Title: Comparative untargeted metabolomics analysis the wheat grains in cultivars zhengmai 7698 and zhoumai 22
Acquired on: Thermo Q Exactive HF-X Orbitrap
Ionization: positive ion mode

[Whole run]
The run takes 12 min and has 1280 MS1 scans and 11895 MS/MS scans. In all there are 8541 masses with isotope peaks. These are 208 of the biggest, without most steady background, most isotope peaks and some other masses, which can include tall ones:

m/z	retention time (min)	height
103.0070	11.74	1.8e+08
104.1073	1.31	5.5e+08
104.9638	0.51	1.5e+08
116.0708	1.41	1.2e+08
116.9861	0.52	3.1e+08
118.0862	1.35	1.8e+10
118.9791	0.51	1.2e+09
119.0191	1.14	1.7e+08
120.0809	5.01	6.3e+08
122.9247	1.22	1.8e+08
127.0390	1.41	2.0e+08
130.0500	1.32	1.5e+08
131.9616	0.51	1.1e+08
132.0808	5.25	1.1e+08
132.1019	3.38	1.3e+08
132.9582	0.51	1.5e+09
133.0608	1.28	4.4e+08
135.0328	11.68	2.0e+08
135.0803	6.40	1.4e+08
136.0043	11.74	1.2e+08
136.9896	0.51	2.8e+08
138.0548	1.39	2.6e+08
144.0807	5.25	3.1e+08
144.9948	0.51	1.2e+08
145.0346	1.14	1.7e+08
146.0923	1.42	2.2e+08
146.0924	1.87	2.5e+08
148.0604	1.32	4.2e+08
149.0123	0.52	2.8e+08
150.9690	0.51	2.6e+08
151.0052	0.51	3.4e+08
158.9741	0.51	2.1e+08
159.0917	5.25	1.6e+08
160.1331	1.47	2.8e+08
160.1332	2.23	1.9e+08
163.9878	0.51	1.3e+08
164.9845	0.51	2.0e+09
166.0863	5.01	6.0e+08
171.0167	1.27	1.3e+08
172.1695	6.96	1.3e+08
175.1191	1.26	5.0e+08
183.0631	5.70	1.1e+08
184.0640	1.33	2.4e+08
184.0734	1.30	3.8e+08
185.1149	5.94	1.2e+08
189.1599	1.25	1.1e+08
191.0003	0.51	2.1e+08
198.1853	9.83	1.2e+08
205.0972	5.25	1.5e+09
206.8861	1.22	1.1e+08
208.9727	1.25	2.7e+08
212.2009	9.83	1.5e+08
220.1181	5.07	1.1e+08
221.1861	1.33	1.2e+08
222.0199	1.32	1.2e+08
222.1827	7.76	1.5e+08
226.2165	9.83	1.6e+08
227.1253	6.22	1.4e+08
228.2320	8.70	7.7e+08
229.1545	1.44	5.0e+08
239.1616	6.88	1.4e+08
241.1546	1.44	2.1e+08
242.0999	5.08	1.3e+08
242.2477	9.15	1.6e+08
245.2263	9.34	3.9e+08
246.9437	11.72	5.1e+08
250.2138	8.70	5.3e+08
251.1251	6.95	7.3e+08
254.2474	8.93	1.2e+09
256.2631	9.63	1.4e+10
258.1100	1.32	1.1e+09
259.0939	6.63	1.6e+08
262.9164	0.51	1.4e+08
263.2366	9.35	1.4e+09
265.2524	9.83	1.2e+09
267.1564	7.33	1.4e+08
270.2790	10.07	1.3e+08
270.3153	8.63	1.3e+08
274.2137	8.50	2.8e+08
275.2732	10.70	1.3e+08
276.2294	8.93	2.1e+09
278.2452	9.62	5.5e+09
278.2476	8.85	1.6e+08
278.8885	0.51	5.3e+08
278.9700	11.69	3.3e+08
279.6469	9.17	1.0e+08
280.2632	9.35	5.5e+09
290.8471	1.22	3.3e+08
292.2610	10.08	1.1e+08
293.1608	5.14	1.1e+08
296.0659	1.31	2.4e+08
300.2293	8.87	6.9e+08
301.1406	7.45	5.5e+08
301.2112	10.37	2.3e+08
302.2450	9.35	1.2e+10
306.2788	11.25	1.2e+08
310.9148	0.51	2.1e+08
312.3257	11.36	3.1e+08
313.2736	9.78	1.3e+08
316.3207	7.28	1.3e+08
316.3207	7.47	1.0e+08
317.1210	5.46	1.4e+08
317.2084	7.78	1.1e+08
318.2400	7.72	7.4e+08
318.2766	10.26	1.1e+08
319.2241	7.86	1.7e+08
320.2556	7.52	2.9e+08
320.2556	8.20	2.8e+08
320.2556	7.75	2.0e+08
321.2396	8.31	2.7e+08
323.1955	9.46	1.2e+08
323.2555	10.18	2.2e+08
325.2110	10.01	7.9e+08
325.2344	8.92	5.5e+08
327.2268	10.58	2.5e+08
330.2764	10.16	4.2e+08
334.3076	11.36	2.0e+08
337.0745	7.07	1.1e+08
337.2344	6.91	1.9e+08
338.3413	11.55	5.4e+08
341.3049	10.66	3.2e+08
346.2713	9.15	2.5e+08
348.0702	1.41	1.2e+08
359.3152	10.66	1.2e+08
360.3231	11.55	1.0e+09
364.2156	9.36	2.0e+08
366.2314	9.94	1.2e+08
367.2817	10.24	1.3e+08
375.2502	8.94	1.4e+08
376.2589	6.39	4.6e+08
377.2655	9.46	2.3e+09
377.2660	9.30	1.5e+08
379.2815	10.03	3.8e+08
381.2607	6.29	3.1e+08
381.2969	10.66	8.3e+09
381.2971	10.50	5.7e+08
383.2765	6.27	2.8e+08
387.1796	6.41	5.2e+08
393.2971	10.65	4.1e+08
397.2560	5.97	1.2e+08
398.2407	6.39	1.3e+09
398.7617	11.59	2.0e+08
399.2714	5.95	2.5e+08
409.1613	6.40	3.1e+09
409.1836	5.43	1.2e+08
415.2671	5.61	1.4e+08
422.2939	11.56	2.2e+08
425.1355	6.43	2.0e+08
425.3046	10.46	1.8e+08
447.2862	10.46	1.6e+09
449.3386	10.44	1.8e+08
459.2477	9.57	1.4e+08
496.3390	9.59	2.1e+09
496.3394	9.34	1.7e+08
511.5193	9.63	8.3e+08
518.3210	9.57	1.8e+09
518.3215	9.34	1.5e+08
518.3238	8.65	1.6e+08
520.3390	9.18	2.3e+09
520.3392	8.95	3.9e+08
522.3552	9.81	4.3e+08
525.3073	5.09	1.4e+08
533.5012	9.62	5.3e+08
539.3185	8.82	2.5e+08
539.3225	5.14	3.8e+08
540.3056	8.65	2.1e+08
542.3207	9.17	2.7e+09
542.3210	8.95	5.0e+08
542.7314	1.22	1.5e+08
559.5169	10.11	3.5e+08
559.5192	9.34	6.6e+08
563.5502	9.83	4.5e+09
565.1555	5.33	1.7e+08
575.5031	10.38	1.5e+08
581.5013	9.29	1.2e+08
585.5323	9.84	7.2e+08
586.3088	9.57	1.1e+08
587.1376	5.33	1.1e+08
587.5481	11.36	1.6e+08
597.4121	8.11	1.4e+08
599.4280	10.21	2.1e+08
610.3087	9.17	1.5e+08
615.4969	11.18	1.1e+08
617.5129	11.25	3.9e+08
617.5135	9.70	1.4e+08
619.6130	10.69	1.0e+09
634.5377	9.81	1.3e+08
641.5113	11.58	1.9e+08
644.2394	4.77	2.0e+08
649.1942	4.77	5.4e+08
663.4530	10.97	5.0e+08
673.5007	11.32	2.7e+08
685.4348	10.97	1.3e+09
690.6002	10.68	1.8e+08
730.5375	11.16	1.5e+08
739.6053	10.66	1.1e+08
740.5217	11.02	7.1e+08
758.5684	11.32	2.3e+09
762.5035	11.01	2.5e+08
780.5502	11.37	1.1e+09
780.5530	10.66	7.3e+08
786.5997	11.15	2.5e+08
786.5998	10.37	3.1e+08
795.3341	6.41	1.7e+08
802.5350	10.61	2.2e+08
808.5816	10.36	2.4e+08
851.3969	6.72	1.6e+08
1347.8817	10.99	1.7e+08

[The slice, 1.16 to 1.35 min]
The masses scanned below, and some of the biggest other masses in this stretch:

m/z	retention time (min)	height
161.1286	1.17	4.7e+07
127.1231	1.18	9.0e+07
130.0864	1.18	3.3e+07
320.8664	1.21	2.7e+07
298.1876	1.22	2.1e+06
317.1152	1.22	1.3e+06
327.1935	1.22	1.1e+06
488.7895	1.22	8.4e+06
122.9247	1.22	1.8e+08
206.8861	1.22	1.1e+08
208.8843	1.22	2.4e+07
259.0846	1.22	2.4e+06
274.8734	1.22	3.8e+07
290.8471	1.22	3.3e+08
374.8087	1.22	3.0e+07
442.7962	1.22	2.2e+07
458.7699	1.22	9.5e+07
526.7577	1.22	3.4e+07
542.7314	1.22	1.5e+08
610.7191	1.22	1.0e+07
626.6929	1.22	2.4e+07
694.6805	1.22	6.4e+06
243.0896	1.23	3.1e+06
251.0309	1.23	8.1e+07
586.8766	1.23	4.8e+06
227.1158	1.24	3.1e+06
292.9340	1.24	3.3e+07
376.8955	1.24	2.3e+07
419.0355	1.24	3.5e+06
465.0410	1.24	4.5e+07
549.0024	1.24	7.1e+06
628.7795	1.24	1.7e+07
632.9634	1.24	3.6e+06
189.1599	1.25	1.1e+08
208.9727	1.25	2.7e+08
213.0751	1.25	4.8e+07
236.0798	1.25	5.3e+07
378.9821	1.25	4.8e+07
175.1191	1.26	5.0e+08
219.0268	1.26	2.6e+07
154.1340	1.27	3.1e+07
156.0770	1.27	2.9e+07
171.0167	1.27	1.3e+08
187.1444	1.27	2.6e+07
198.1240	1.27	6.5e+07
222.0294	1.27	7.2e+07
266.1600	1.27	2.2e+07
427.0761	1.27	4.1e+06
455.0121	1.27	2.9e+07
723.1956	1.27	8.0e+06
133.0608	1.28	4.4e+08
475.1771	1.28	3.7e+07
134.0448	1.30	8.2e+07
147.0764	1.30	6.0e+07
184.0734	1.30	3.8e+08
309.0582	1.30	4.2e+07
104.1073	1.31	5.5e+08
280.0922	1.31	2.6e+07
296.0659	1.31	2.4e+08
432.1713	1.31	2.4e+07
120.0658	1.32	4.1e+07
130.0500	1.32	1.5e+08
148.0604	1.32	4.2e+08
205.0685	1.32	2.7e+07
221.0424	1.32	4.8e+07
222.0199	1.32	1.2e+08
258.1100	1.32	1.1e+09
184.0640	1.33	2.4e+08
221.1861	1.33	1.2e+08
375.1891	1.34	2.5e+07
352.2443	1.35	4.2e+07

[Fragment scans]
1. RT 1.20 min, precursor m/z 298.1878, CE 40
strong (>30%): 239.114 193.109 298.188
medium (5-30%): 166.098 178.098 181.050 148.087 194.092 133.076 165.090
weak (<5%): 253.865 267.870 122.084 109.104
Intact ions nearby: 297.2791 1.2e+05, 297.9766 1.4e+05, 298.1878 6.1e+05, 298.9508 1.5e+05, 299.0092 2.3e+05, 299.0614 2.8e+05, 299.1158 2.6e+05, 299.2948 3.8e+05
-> Best ion formula, uncertain: C13H24N5O3+. (p = 0.76).
Candidates for C13H24N5O3 [M]+, with the chance of each:
- Diphthamide, C[N+](C)(C)C(CCc1nc(CC(N)C(=O)O)c[nH]1)C(N)=O 26%
- other 74%
Peak formulas, by exact mass:
- 298.188 C13H24N5O3+ (precursor)
- 239.114 C10H15N4O3+ (C3H9N lost)
- 194.092 C9H12N3O2+
- 193.109 C9H13N4O+
- 178.098 C9H12N3O+
- 166.098 C8H12N3O+
- 148.087 C8H10N3+
- 133.076 C8H9N2+

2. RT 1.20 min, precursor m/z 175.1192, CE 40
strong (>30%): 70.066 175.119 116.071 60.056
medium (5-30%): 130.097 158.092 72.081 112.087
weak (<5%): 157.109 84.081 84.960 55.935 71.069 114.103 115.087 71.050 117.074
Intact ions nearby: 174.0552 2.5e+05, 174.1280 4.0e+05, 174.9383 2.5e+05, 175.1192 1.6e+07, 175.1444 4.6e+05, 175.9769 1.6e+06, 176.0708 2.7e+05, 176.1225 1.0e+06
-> Putatively Arginine (C6H14N4O2, [M+H]+): N=C(N)NCCCC(N)C(=O)O.
Peak formulas, by exact mass:
- 175.119 C6H15N4O2+ (precursor)
- 158.092 C6H12N3O2+ (NH3 lost)
- 157.109 C6H13N4O+ (H2O lost)
- 130.097 C5H12N3O+ (CH3NO lost)
- 116.071 C5H10NO2+ (CH5N3 lost)
- 115.087 C5H11N2O+ (CH4N2O lost)
- 114.103 C5H12N3+ (CH3NO2 lost)
- 112.087 C5H10N3+ (CH5NO2 lost)
- 72.081 C4H10N+
- 71.050 C4H7O+
- 70.066 C4H8N+

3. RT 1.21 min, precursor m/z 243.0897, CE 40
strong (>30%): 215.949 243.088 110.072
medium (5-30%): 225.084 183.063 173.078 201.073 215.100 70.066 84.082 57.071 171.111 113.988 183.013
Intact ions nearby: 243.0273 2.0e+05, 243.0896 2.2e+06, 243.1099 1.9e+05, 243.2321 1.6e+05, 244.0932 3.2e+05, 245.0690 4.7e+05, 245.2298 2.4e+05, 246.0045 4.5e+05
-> Fragments with one fitting formula: 84.082 C5H10N+, 70.066 C4H8N+, 57.071 C4H9+.

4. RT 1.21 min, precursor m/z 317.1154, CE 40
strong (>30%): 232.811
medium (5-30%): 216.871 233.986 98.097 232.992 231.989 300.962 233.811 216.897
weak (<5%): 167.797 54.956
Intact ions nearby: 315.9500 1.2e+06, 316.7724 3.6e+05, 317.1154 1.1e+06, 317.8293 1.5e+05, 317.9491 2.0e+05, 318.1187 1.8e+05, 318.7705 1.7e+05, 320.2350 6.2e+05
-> Best ion formula, uncertain: C16H22KO4+. This ion alone may not settle the call. Some main peaks are unassigned, so the spectrum may be mixed.

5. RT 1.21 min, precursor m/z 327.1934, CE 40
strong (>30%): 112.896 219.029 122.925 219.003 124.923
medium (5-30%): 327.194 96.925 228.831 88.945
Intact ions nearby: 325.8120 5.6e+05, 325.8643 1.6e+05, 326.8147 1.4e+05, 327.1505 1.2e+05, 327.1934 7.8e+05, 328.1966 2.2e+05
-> Best ion formula, uncertain: C16H32KO4+. This ion alone may not settle the call. Some main peaks are unassigned, so the spectrum may be mixed.

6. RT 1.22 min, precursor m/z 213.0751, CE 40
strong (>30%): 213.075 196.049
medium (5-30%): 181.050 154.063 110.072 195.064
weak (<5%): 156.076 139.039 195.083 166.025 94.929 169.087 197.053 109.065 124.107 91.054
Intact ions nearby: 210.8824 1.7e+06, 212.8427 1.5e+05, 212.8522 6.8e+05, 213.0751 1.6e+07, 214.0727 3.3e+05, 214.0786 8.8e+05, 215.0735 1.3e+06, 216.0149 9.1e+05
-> Comes out with scan 2, and together they fit one molecule, C6H14N4O2, as [M+H]+ there and [M+K]+ here. [M+K]+ of C6H14N4O2; best candidate, uncertain: Arginine, NC(N)=NCCCC(N)C(=O)O. This ion alone may not settle the call. (p = 0.65).
Peak formulas, by exact mass:
- 213.075 C6H14KN4O2+ (precursor)
- 196.049 C6H11KN3O2+ (NH3 lost)
- 195.064 C6H12KN4O+ (H2O lost)
- 181.050 C5H10KN4O+ (CH4O lost)
- 156.076 C6H10N3O2+
- 110.072 C5H8N3+

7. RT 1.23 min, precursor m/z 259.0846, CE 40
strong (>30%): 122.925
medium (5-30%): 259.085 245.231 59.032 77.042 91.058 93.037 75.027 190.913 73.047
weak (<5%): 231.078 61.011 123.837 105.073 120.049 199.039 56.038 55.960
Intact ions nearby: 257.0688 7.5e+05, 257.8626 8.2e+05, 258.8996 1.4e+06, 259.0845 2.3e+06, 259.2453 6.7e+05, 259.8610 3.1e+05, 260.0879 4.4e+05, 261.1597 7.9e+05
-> Best ion formula, uncertain: C12H16KN2O2+. This ion alone may not settle the call. Some main peaks are unassigned, so the spectrum may be mixed.

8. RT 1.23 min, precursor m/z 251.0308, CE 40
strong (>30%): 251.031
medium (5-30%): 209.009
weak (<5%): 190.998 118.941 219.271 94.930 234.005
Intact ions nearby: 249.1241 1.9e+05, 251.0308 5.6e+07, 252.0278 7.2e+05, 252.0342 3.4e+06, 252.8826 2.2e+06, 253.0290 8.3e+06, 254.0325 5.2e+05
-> Candidate ion formulas, none certain: C11H11N2OS2+, score 0.82; C10H7N2O6+, score 0.16. The first would be C11H10N2OS2 as [M+H]+. Assuming C11H11N2OS2+: assigned product ions: 234.005 C11H8NOS2+, 209.009 C10H9OS2+, 190.998 C10H7S2+.

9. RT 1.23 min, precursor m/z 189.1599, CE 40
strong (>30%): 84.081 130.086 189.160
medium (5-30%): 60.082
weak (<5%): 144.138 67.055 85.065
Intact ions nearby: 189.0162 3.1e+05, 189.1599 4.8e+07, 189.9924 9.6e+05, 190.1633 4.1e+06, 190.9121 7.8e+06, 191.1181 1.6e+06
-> Ion formula C9H21N2O2+; adduct and structure open. (p = 1.00).
Peak formulas, by exact mass:
- 189.160 C9H21N2O2+ (precursor)
- 144.138 C8H18NO+ (CH3NO lost)
- 130.086 C6H12NO2+ (C3H9N lost)
- 84.081 C5H10N+
- 60.082 C3H10N+

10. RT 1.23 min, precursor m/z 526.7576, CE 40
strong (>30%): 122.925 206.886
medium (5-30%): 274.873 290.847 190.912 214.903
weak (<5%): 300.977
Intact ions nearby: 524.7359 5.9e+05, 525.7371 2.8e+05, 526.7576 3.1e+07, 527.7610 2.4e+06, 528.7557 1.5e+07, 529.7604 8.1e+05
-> Likely inorganic or metal-containing ion. (p = 0.80)

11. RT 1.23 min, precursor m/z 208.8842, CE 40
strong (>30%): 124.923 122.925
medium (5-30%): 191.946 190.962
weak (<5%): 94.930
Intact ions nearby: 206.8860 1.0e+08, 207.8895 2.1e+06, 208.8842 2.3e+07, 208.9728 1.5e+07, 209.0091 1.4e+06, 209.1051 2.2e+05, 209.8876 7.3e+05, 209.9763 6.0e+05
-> Likely inorganic or metal-containing ion. (p = 0.80)

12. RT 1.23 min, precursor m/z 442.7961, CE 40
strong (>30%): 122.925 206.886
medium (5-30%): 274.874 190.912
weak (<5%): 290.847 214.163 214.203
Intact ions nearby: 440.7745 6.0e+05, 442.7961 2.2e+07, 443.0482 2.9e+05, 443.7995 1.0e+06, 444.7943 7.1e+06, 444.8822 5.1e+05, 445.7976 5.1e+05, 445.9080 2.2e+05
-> Likely inorganic or metal-containing ion. (p = 0.80)

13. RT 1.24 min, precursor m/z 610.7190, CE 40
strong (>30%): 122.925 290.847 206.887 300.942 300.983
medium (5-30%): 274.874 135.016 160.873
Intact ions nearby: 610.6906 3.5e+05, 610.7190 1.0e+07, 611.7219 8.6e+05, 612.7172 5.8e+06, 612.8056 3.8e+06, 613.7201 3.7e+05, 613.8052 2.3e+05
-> Likely inorganic or metal-containing ion. (p = 0.80)

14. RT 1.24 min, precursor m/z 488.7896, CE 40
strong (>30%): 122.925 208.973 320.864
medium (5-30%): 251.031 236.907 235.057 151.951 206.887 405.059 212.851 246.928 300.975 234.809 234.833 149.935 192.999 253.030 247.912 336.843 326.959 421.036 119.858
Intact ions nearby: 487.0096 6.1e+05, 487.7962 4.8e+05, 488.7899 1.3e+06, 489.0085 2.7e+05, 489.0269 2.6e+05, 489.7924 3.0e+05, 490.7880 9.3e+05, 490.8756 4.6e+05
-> Likely inorganic or metal-containing ion. (p = 0.80)

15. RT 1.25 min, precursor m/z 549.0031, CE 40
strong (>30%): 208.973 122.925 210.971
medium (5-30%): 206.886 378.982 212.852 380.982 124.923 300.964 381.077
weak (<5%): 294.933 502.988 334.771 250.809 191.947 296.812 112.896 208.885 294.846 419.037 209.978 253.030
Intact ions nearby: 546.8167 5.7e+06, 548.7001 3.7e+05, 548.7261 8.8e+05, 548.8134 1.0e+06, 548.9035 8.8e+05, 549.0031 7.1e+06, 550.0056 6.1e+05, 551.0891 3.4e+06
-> Likely inorganic or metal-containing ion. (p = 0.80)

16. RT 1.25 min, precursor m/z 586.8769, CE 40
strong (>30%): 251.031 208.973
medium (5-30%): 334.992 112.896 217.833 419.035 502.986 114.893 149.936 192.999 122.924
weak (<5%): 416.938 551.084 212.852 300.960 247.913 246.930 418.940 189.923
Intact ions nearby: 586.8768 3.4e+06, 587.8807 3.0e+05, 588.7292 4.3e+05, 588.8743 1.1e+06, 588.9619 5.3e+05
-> Likely inorganic or metal-containing ion. (p = 0.80)

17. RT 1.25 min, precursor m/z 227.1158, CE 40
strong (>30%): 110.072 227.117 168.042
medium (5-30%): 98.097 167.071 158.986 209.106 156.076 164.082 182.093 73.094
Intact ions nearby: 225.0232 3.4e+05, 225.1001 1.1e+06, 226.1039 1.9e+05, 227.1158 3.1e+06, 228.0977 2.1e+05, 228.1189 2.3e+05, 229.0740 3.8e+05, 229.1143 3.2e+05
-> Ion formula C9H20KN2O2+; adduct and structure open. This ion alone may not settle the call.

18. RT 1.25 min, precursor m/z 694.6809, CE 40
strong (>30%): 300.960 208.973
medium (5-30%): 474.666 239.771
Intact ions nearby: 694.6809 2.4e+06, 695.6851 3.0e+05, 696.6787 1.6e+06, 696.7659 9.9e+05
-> Likely inorganic or metal-containing ion. (p = 0.65)

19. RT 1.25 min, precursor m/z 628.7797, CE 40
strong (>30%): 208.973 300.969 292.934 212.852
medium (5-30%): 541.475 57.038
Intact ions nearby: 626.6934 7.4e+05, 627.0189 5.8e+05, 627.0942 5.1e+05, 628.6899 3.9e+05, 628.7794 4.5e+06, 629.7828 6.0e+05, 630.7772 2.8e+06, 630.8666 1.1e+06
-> Likely inorganic or metal-containing ion. (p = 0.80)

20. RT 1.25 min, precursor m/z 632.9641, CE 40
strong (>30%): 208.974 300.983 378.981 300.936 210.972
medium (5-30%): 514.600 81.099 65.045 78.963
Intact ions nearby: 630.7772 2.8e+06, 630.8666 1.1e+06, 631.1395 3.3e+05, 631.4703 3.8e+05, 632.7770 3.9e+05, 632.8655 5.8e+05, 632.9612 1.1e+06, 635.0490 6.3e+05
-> Likely inorganic or metal-containing ion. (p = 0.65)

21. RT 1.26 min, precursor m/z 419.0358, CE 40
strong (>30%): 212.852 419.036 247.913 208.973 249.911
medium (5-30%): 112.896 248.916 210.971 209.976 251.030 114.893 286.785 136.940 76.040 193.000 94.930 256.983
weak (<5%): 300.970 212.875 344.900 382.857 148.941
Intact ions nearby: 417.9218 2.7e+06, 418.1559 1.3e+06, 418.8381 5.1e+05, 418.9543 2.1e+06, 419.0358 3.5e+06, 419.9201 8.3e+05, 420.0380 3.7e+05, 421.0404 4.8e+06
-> Likely inorganic or metal-containing ion. (p = 0.80)

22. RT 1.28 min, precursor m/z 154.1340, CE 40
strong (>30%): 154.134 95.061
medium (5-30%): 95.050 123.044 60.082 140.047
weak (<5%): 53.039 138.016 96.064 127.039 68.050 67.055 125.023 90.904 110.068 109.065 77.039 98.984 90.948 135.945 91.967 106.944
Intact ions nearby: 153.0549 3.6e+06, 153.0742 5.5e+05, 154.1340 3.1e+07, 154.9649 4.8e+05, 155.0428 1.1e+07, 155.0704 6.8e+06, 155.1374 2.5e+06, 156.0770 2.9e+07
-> Ion formula C8H16N3+; adduct and structure open. May be an in-source fragment. (p = 0.98).
Peak formulas, by exact mass:
- 154.134 C8H16N3+ (precursor)
- 95.061 C5H7N2+ (C3H9N lost)
- 60.082 C3H10N+ (C5H6N2 lost)

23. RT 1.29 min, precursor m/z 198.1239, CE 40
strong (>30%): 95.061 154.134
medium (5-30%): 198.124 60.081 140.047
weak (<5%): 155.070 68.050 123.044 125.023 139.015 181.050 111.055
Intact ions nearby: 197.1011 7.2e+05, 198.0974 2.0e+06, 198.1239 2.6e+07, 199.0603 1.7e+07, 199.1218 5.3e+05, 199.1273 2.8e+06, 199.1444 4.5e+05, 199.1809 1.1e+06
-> Ion formula C9H16N3O2+; adduct and structure open. (p = 1.00). Likely class: Carboxylic acids and derivatives.
Peak formulas, by exact mass:
- 198.124 C9H16N3O2+ (precursor)
- 154.134 C8H16N3+ (CO2 lost)
- 140.047 C5H6N3O2+ (C4H10 lost)
- 95.061 C5H7N2+
- 60.081 C3H10N+

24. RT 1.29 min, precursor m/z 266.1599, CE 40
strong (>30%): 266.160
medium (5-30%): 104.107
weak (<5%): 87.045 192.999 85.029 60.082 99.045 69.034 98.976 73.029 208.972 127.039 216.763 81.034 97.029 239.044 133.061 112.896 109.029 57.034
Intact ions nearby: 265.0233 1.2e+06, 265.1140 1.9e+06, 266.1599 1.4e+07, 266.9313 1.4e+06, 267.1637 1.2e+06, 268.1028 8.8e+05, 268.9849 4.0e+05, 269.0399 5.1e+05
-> Ion formula C11H24NO6+; adduct and structure open. (p = 1.00).
Peak formulas, by exact mass:
- 266.160 C11H24NO6+ (precursor)
- 127.039 C6H7O3+
- 104.107 C5H14NO+
- 99.045 C5H7O2+
- 87.045 C4H7O2+
- 85.029 C4H5O2+
- 73.029 C3H5O2+
- 69.034 C4H5O+
- 60.082 C3H10N+

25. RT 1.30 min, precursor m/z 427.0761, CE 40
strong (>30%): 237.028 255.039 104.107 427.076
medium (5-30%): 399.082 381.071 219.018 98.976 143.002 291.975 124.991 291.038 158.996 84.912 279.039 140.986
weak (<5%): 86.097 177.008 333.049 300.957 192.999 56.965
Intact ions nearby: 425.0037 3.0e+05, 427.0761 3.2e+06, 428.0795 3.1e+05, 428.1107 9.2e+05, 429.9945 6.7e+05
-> Mass differences fit CO to 399.082, CH2O2 to 381.071. Fragments with one fitting formula: 104.107 C5H14NO+. Possible markers: 104.107 (choline).

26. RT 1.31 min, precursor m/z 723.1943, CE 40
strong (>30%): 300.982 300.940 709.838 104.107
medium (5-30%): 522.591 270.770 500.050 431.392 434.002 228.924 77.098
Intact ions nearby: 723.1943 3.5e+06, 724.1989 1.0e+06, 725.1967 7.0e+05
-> Best ion formula, uncertain: C24H44KO22+. This ion alone may not settle the call. (p = 0.57)

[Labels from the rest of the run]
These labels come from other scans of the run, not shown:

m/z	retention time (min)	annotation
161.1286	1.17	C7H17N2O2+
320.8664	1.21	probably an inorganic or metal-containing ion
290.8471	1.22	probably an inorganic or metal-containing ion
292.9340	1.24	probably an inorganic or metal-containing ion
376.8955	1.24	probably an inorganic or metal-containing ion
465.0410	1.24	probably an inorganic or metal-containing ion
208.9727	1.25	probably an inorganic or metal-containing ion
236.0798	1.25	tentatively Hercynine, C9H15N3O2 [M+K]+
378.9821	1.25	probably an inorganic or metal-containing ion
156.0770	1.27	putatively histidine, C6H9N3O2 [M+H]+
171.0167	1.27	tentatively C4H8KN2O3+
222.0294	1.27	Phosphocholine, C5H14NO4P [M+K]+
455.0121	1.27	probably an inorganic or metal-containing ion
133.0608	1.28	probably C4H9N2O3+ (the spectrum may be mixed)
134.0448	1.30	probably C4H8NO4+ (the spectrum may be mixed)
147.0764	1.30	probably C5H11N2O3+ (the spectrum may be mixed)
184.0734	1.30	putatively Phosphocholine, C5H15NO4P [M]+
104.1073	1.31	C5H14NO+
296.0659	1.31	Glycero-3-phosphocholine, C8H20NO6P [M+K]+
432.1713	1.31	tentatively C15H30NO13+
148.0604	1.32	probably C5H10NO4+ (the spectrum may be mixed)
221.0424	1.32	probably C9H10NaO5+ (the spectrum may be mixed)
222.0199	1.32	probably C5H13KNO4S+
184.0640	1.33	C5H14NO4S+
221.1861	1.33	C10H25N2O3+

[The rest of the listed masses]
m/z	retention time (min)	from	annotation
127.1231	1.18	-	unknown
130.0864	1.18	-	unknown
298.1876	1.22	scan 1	tentatively C13H24N5O3+
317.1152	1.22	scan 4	tentatively C16H22KO4+ (the spectrum may be mixed)
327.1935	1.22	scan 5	tentatively C16H32KO4+ (the spectrum may be mixed)
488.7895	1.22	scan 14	probably an inorganic or metal-containing ion
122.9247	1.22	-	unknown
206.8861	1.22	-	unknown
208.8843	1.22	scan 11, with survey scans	probably an isotope peak of 206.8861
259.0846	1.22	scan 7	tentatively C12H16KN2O2+ (the spectrum may be mixed)
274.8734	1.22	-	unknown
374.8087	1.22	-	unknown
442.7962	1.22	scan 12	probably an inorganic or metal-containing ion
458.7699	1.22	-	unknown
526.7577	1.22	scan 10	probably an inorganic or metal-containing ion
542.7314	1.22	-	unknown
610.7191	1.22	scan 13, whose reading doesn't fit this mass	unknown
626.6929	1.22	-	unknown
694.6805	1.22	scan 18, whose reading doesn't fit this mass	unknown
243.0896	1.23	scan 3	unknown
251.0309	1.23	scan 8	unknown
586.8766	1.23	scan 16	probably an inorganic or metal-containing ion
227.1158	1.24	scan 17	probably C9H20KN2O2+
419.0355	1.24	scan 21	probably an inorganic or metal-containing ion
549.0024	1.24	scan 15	probably an inorganic or metal-containing ion
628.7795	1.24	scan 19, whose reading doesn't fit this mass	unknown
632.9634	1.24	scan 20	probably an inorganic or metal-containing ion
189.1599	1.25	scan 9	C9H21N2O2+
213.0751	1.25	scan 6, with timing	probably [M+K]+ of the molecule that gives 175.1191 (putatively Arginine)
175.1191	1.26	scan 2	putatively Arginine, C6H14N4O2 [M+H]+
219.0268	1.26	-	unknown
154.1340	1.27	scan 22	probably C8H16N3+
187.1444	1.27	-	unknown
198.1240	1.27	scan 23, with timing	probably [M+H]+ of the molecule that gives 236.0798 (tentatively Hercynine)
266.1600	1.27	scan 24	C11H24NO6+
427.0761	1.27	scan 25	unknown
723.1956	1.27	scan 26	tentatively C24H44KO22+
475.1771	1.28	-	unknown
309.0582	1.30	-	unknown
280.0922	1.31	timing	probably [M+Na]+ of the molecule that gives 296.0659 (Glycero-3-phosphocholine)
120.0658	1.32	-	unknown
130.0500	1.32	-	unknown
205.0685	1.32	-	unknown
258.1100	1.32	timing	probably [M+H]+ of the molecule that gives 296.0659 (Glycero-3-phosphocholine)
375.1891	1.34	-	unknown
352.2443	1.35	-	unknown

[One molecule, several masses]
- At 1.25 min, 2 masses probably come from one molecule, tentatively Hercynine (C9H15N3O2): 236.0798 [M+K]+ and 198.1240 [M+H]+.
- At 1.26 min, 2 masses probably come from one molecule, putatively Arginine (C6H14N4O2): 175.1191 [M+H]+ and 213.0751 [M+K]+.
- At 1.31 min, 3 masses probably come from one molecule, Glycero-3-phosphocholine (C8H20NO6P): 296.0659 [M+K]+, 258.1100 [M+H]+ and 280.0922 [M+Na]+.